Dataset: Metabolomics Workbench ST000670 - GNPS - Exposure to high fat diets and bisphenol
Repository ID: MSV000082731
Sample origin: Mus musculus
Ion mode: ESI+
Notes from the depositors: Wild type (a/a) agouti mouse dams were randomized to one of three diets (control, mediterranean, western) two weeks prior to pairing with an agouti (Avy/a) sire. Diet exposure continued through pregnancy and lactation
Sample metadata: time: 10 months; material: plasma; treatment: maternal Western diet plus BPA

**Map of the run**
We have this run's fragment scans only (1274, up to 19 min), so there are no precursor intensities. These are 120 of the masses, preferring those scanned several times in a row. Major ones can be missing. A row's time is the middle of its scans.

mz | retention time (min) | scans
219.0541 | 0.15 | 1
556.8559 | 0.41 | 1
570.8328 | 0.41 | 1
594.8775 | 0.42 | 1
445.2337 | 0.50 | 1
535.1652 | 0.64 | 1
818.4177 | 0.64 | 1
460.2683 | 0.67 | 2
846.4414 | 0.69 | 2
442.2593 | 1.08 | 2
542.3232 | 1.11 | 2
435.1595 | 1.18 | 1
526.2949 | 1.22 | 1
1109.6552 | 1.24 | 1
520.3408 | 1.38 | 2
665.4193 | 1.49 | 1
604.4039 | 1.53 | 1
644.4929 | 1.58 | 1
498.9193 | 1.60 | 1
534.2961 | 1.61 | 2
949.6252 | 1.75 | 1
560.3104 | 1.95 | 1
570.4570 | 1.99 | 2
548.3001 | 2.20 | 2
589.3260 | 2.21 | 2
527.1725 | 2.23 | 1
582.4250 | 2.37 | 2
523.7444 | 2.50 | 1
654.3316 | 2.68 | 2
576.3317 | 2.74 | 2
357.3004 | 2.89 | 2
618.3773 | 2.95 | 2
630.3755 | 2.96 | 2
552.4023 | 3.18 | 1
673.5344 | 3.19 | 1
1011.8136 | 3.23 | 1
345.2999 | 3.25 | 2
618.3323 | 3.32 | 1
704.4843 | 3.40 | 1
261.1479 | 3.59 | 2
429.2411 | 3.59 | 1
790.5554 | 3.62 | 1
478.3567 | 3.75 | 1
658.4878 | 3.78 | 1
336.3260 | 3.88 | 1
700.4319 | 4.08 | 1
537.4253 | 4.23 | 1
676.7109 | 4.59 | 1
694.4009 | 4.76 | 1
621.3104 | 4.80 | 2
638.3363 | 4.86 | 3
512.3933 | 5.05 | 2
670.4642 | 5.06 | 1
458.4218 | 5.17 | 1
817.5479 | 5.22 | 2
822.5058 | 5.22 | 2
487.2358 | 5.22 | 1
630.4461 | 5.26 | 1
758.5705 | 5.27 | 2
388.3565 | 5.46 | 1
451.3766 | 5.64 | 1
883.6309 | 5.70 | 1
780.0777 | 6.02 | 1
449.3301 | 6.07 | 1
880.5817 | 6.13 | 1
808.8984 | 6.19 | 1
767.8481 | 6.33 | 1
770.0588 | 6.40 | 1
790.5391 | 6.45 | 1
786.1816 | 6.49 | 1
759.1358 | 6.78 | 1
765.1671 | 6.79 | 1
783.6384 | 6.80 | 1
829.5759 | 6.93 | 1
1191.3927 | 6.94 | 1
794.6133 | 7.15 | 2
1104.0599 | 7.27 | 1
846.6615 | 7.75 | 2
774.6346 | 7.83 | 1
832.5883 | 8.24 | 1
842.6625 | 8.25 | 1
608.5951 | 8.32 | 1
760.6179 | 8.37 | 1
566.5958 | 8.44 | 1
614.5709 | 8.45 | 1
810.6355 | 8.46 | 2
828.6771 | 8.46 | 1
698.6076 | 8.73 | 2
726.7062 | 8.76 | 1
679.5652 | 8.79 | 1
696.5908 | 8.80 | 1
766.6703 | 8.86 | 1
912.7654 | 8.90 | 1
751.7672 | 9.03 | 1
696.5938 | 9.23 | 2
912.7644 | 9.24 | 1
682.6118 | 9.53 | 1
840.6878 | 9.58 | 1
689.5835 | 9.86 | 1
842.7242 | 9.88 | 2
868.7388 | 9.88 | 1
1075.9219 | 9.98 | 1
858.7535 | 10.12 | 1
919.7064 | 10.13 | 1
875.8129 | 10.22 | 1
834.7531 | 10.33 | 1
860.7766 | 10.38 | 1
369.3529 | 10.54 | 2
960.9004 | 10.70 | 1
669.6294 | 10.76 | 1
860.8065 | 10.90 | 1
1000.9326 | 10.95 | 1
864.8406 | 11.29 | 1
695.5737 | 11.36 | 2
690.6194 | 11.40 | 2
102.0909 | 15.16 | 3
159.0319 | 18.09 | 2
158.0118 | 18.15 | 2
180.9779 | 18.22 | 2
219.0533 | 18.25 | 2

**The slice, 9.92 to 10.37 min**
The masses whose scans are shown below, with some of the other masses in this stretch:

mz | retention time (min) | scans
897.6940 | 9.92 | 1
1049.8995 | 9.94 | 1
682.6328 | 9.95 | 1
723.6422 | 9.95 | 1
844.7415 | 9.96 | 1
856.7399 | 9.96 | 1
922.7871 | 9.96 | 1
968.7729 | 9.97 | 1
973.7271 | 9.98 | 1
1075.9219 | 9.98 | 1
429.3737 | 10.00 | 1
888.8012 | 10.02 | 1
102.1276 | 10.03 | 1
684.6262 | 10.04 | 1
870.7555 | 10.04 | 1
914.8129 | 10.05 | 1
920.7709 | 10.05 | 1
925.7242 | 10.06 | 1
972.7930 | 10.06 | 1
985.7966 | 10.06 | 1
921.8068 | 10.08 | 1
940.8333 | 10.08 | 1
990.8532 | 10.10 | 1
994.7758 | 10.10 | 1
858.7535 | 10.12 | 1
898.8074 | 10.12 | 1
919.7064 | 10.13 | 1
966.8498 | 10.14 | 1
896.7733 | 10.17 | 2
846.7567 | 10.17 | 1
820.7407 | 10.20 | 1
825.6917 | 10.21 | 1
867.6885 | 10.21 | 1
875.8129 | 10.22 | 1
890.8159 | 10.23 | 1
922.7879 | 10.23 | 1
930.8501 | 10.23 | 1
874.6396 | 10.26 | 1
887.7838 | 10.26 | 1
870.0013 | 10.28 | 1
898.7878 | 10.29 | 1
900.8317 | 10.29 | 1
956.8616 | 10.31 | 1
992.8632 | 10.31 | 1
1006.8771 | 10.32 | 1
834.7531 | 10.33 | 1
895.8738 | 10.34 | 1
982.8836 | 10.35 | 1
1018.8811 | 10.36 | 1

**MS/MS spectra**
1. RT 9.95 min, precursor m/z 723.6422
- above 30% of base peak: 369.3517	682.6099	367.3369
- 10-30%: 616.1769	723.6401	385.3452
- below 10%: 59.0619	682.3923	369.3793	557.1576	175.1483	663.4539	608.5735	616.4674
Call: Ion formula probably C47H83N2O3+. This ion alone may not settle the call. Estimated probability 0.73.
Annotated peaks:
- 175.1483 C13H19+
- 367.3369 C27H43+
- 369.3517 C27H45+
- 608.5735 C42H74NO+
- 682.6099 C45H80NO3+ (C2H3N lost)
- 723.6401 C47H83N2O3+ (precursor)

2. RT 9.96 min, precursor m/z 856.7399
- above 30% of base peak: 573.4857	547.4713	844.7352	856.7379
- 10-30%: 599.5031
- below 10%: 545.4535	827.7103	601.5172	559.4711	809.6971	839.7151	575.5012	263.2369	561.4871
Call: Ion formula C54H98NO6+; adduct and structure open. Estimated probability 0.99.
Annotated peaks:
- 545.4535 C35H61O4+
- 547.4713 C35H63O4+
- 559.4711 C36H63O4+
- 573.4857 C37H65O4+
- 599.5031 C39H67O4+
- 601.5172 C39H69O4+
- 827.7103 C53H95O6+ (CH3N lost)
- 856.7379 C54H98NO6+ (precursor)

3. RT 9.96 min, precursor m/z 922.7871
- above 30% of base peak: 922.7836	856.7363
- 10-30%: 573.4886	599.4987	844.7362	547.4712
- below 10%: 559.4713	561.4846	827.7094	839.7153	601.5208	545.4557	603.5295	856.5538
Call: Ion formula probably C59H104NO6+. Estimated probability 0.84.
Annotated peaks:
- 545.4557 C35H61O4+
- 547.4712 C35H63O4+
- 559.4713 C36H63O4+
- 561.4846 C36H65O4+
- 573.4886 C37H65O4+
- 599.4987 C39H67O4+
- 601.5208 C39H69O4+
- 603.5295 C39H71O4+
- 827.7094 C53H95O6+ (C6H9N lost)
- 839.7153 C54H95O6+ (C5H9N lost)
- 844.7362 C53H98NO6+ (C6H6 lost)
- 856.7363 C54H98NO6+ (C5H6 lost)
- 922.7836 C59H104NO6+ (precursor)

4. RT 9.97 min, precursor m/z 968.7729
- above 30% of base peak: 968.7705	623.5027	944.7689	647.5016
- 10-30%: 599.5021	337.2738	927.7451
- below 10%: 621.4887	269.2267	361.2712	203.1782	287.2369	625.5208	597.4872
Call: Ion formula C63H102NO6+; adduct and structure open. Estimated probability 0.99.
Annotated peaks:
- 203.1782 C15H23+
- 269.2267 C20H29+
- 337.2738 C21H37O3+
- 361.2712 C23H37O3+
- 599.5021 C39H67O4+
- 621.4887 C41H65O4+
- 623.5027 C41H67O4+
- 647.5016 C43H67O4+
- 927.7451 C61H99O6+ (C2H3N lost)
- 968.7705 C63H102NO6+ (precursor)

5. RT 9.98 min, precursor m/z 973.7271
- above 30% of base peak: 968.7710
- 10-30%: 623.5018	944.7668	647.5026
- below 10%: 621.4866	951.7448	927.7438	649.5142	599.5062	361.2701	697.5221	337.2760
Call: Ion formula probably C63H98NaO6+. This scan alone may not settle the call.

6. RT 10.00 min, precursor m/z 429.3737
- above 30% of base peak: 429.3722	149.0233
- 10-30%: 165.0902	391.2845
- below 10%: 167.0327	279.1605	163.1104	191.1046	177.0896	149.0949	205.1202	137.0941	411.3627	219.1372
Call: Ion formula probably C29H49O2+. This scan alone may not settle the call.

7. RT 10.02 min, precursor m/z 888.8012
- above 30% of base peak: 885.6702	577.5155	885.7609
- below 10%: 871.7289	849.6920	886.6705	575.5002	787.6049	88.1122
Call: Ion formula probably C56H106NO6+. This scan alone may not settle the call. Much of the strong signal is not assigned to this ion.

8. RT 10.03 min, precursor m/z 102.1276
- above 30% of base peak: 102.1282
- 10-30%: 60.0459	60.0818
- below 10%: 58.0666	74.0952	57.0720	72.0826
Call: Ion formula probably C6H16N+.

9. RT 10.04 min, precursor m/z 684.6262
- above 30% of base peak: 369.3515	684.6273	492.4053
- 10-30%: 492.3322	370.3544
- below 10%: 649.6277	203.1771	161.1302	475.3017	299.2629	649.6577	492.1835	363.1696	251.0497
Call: A weak lead: CE 18:1;O, C45H78O3, [M+NH4]+. Estimated probability 0.67.
Annotated peaks:
- 369.3515 C27H45+
- 684.6273 C45H82NO3+ (precursor)

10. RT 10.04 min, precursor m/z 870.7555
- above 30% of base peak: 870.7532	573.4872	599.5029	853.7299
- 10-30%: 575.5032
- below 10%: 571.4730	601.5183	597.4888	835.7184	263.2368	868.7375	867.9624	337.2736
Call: Lipid: TG 52:5 (C55H96O6, [M+NH4]+).
Annotated peaks:
- 571.4730 C37H63O4+
- 573.4872 C37H65O4+
- 575.5032 C37H67O4+
- 597.4888 C39H65O4+
- 599.5029 C39H67O4+
- 601.5183 C39H69O4+
- 853.7299 C55H97O6+ (NH3 lost)
- 870.7532 C55H100NO6+ (precursor)

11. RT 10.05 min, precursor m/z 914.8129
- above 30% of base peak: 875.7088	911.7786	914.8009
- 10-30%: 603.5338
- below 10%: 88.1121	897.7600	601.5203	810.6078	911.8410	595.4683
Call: Ion formula probably C58H108NO6+. This scan alone may not settle the call. Much of the strong signal is not assigned to this ion.

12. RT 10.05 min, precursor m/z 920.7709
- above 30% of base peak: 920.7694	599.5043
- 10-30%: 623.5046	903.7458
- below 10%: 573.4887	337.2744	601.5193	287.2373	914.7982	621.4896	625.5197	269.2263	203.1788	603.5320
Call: Lipid: TG 56:8 (C59H98O6, [M+NH4]+).
Annotated peaks:
- 287.2373 C20H31O+
- 337.2744 C21H37O3+
- 573.4887 C37H65O4+
- 599.5043 C39H67O4+
- 601.5193 C39H69O4+
- 621.4896 C41H65O4+
- 623.5046 C41H67O4+
- 625.5197 C41H69O4+
- 903.7458 C59H99O6+ (NH3 lost)
- 920.7694 C59H102NO6+ (precursor)

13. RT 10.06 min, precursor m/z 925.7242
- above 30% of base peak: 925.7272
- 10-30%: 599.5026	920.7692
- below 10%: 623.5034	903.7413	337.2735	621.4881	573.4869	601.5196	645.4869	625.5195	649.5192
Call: Appears at about the same time as scan 12, and together they fit one molecule, C59H98O6, as [M+NH4]+ there and [M+Na]+ here. That would make the ion C59H98NaO6+.

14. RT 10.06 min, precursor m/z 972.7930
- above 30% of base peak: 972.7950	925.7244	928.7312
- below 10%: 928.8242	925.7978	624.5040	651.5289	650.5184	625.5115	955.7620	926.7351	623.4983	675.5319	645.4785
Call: Ion formula probably C63H106NO6+. This scan alone may not settle the call.

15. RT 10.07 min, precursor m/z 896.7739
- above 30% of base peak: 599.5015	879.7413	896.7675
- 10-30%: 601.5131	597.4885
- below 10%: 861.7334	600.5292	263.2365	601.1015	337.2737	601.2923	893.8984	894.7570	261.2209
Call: [M+NH4]+ of TG 54:6, C57H98O6 (rule-based lipid annotation).
Annotated peaks:
- 263.2365 C18H31O+
- 337.2737 C21H37O3+
- 597.4885 C39H65O4+
- 599.5015 C39H67O4+
- 861.7334 C57H97O5+ (H2O + NH3 lost)
- 879.7413 C57H99O6+ (NH3 lost)
- 896.7675 C57H102NO6+ (precursor)

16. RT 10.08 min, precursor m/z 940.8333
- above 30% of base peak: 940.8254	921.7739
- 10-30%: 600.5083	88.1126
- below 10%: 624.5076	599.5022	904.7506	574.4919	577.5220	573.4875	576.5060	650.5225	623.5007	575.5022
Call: Ion formula probably C60H110NO6+. Estimated probability 0.84.
Annotated peaks:
- 573.4875 C37H65O4+
- 575.5022 C37H67O4+
- 577.5220 C37H69O4+
- 599.5022 C39H67O4+
- 940.8254 C60H110NO6+ (precursor)

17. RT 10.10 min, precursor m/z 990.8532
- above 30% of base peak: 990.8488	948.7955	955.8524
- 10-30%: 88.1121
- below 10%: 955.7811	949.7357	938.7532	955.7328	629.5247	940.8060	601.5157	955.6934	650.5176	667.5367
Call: Ion formula probably C64H112NO6+. Estimated probability 0.56.
Annotated peaks:
- 601.5157 C39H69O4+
- 629.5247 C44H69O2+
- 650.5176 C42H68NO4+
- 940.8060 C63H106NO4+
- 948.7955 C61H106NO6+ (C3H6 lost)
- 990.8488 C64H112NO6+ (precursor)

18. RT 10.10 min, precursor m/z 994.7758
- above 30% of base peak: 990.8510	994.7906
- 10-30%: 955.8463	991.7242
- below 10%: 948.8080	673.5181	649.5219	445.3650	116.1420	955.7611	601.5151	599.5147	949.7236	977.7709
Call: Ion formula probably C65H102NO6+. What was isolated is the M+2 isotope of that ion.

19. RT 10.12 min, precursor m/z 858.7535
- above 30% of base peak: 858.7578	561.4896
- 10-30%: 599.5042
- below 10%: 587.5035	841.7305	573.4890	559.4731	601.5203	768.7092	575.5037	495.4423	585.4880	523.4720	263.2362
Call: Lipid: TG 51:4 (C54H96O6, [M+NH4]+).
Annotated peaks:
- 495.4423 C31H59O4+
- 559.4731 C36H63O4+
- 561.4896 C36H65O4+
- 573.4890 C37H65O4+
- 575.5037 C37H67O4+
- 587.5035 C38H67O4+
- 599.5042 C39H67O4+
- 601.5203 C39H69O4+
- 768.7092 C47H94NO6+ (C7H6 lost)
- 841.7305 C54H97O6+ (NH3 lost)
- 858.7578 C54H100NO6+ (precursor)

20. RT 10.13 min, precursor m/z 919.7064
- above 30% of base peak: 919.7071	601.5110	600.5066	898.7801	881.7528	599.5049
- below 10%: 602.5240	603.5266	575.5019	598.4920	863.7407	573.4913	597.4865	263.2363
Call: Ion formula probably C57H100KO6+.
Annotated peaks:
- 575.5019 C37H67O4+
- 599.5049 C39H67O4+
- 601.5110 C41H70K+
- 603.5266 C41H72K+
- 919.7071 C57H100KO6+ (precursor)

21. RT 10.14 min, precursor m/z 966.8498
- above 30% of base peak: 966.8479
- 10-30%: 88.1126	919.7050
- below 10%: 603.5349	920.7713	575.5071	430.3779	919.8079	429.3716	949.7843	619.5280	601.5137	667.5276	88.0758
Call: Ion formula probably C62H112NO6+. Estimated probability 0.71.
Annotated peaks:
- 429.3716 C29H49O2+
- 575.5071 C37H67O4+
- 603.5349 C39H71O4+
- 919.8079 C61H107O5+ (CH5NO lost)
- 966.8479 C62H112NO6+ (precursor)

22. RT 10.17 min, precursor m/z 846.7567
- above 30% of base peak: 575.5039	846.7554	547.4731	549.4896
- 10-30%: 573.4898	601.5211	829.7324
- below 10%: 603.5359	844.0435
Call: Lipid: TG 50:3 (C53H96O6, [M+NH4]+). Sum composition; the individual chains are not resolved.
Annotated peaks:
- 547.4731 C35H63O4+
- 549.4896 C35H65O4+
- 573.4898 C37H65O4+
- 575.5039 C37H67O4+
- 601.5211 C39H69O4+
- 603.5359 C39H71O4+
- 829.7324 C53H97O6+ (NH3 lost)
- 846.7554 C53H100NO6+ (precursor)

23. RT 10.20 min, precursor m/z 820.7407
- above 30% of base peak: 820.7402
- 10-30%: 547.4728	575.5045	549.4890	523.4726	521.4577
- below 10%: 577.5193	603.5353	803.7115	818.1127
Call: [M+NH4]+ of TG 48:2, C51H94O6 (rule-based lipid annotation). Sum composition; the individual chains are not resolved.
Annotated peaks:
- 521.4577 C33H61O4+
- 523.4726 C33H63O4+
- 547.4728 C35H63O4+
- 549.4890 C35H65O4+
- 575.5045 C37H67O4+
- 577.5193 C37H69O4+
- 603.5353 C39H71O4+
- 820.7402 C51H98NO6+ (precursor)

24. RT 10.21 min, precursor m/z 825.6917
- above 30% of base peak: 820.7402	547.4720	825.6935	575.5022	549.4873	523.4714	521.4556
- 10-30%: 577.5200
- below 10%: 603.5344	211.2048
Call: Comes out with scan 23, and together they fit one molecule, C51H94O6, as [M+NH4]+ there and [M+Na]+ here. The ion is then C51H94NaO6+.

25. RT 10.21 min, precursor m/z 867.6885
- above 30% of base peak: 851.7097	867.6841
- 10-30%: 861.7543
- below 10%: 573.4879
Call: Comes out with scan 22, and together they fit one molecule, C53H96O6, as [M+NH4]+ there and [M+K]+ here. The ion is then C53H96KO6+.

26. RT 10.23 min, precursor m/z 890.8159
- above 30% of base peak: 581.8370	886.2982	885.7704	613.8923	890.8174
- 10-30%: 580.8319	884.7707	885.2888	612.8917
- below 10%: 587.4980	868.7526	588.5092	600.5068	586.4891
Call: Ion formula probably C56H108NO6+. Much of the strong signal is not assigned to this ion.

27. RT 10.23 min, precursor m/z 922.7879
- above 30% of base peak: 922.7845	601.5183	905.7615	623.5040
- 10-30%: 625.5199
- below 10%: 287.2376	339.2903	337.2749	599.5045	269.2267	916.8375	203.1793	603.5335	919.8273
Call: [M+NH4]+ of TG 56:7, C59H100O6 (rule-based lipid annotation).
Annotated peaks:
- 203.1793 C15H23+
- 269.2267 C20H29+
- 287.2376 C20H31O+
- 337.2749 C21H37O3+
- 339.2903 C21H39O3+
- 599.5045 C39H67O4+
- 601.5183 C39H69O4+
- 623.5040 C41H67O4+
- 625.5199 C41H69O4+
- 905.7615 C59H101O6+ (NH3 lost)
- 922.7845 C59H104NO6+ (precursor)

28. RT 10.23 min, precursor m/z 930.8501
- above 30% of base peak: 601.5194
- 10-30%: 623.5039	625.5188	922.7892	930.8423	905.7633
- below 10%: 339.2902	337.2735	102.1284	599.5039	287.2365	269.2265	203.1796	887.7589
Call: Ion formula probably C59H112NO6+. Estimated probability 0.69.
Annotated peaks:
- 337.2735 C21H37O3+
- 339.2902 C21H39O3+
- 601.5194 C39H69O4+
- 930.8423 C59H112NO6+ (precursor)

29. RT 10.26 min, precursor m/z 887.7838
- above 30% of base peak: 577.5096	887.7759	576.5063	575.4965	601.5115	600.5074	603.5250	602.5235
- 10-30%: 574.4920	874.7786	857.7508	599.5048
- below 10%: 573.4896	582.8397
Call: Ion formula probably C56H104NO6+. What was isolated is the M+1 isotope of that ion. Estimated probability 0.61.

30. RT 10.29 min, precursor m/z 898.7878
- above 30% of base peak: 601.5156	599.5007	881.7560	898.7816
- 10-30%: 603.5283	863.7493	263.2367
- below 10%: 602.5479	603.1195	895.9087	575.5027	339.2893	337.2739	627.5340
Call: Level 3: TG 54:5 | C57H100O6 | [M+NH4]+.
Annotated peaks:
- 263.2367 C18H31O+
- 337.2739 C21H37O3+
- 339.2893 C21H39O3+
- 575.5027 C37H67O4+
- 599.5007 C39H67O4+
- 601.5156 C39H69O4+
- 602.5479 C39H72NO3+
- 627.5340 C41H71O4+
- 863.7493 C57H99O5+ (H2O + NH3 lost)
- 881.7560 C57H101O6+ (NH3 lost)
- 898.7816 C57H104NO6+ (precursor)

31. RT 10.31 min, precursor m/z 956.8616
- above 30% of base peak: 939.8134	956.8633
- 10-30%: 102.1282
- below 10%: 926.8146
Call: Ion formula probably C61H114NO6+.

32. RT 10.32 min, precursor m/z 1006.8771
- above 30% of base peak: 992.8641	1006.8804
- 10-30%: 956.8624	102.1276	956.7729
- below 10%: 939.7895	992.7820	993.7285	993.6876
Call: Ion formula probably C65H116NO6+. This scan alone may not settle the call. Estimated probability 0.78.
Annotated peaks:
- 956.8624 C61H114NO6+ (C4H2 lost)
- 992.8641 C64H114NO6+ (CH2 lost)
- 1006.8804 C65H116NO6+ (precursor)

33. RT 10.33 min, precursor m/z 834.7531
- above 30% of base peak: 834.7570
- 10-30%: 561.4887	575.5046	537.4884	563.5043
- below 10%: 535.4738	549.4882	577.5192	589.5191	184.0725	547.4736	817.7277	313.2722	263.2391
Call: [M+NH4]+ of TG 49:2, C52H96O6 (rule-based lipid annotation).
Annotated peaks:
- 535.4738 C34H63O4+
- 537.4884 C34H65O4+
- 547.4736 C35H63O4+
- 549.4882 C35H65O4+
- 561.4887 C36H65O4+
- 563.5043 C36H67O4+
- 575.5046 C37H67O4+
- 577.5192 C37H69O4+
- 589.5191 C38H69O4+
- 834.7570 C52H100NO6+ (precursor)

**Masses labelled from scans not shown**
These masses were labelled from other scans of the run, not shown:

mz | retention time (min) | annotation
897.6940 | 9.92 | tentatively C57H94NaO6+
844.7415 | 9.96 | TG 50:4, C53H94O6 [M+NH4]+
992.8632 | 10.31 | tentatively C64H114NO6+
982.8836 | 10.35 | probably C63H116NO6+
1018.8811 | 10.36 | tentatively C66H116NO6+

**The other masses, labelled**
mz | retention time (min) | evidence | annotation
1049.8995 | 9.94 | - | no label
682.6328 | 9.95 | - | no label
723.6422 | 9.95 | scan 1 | tentatively C47H83N2O3+
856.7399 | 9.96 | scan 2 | C54H98NO6+
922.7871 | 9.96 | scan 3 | tentatively C59H104NO6+
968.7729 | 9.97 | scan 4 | C63H102NO6+
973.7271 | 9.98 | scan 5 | tentatively C63H98NaO6+
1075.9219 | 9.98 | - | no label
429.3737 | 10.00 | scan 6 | tentatively C29H49O2+
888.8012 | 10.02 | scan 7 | tentatively C56H106NO6+ (the spectrum may be mixed)
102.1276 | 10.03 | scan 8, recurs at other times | tentatively C6H16N+ (perhaps background, or a peak's tail)
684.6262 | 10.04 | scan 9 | tentatively CE 18:1;O, C45H78O3 [M+NH4]+
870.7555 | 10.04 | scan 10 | TG 52:5, C55H96O6 [M+NH4]+
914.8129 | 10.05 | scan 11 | tentatively C58H108NO6+ (the spectrum may be mixed)
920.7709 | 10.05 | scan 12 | TG 56:8, C59H98O6 [M+NH4]+
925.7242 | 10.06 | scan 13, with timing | probably [M+Na]+ of the molecule that gives 920.7709 (TG 56:8)
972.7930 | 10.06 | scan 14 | tentatively C63H106NO6+
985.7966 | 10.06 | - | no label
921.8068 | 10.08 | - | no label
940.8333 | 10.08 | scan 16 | tentatively C60H110NO6+
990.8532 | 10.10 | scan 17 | tentatively C64H112NO6+
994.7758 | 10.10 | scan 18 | perhaps an isotope peak of C65H102NO6+
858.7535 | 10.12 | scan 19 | TG 51:4, C54H96O6 [M+NH4]+
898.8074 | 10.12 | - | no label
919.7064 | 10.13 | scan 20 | tentatively C57H100KO6+
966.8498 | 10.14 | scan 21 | tentatively C62H112NO6+
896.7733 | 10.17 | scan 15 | TG 54:6, C57H98O6 [M+NH4]+
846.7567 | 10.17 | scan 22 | TG 50:3, C53H96O6 [M+NH4]+
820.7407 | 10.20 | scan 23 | TG 48:2, C51H94O6 [M+NH4]+
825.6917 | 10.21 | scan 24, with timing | probably [M+Na]+ of the molecule that gives 820.7407 (TG 48:2)
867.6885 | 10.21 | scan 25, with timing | probably [M+K]+ of the molecule that gives 846.7567 (TG 50:3)
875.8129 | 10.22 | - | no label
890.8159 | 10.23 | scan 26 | tentatively C56H108NO6+ (the spectrum may be mixed)
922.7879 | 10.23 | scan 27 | TG 56:7, C59H100O6 [M+NH4]+
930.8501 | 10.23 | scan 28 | tentatively C59H112NO6+
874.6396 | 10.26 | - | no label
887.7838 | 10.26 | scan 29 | perhaps an isotope peak of C56H104NO6+
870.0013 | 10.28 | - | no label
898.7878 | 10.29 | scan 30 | TG 54:5, C57H100O6 [M+NH4]+
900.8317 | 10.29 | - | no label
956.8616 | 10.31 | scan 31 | tentatively C61H114NO6+
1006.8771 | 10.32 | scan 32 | tentatively C65H116NO6+
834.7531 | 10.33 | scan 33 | TG 49:2, C52H96O6 [M+NH4]+
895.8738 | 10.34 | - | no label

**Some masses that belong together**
- At 10.05 min, 2 masses probably come from one molecule, TG 56:8 (C59H98O6): 920.7709 [M+NH4]+ and 925.7242 [M+Na]+.
- At 10.17 min, 2 masses probably come from one molecule, TG 50:3 (C53H96O6): 846.7567 [M+NH4]+ and 867.6885 [M+K]+.
- At 10.20 min, 2 masses probably come from one molecule, TG 48:2 (C51H94O6): 820.7407 [M+NH4]+ and 825.6917 [M+Na]+.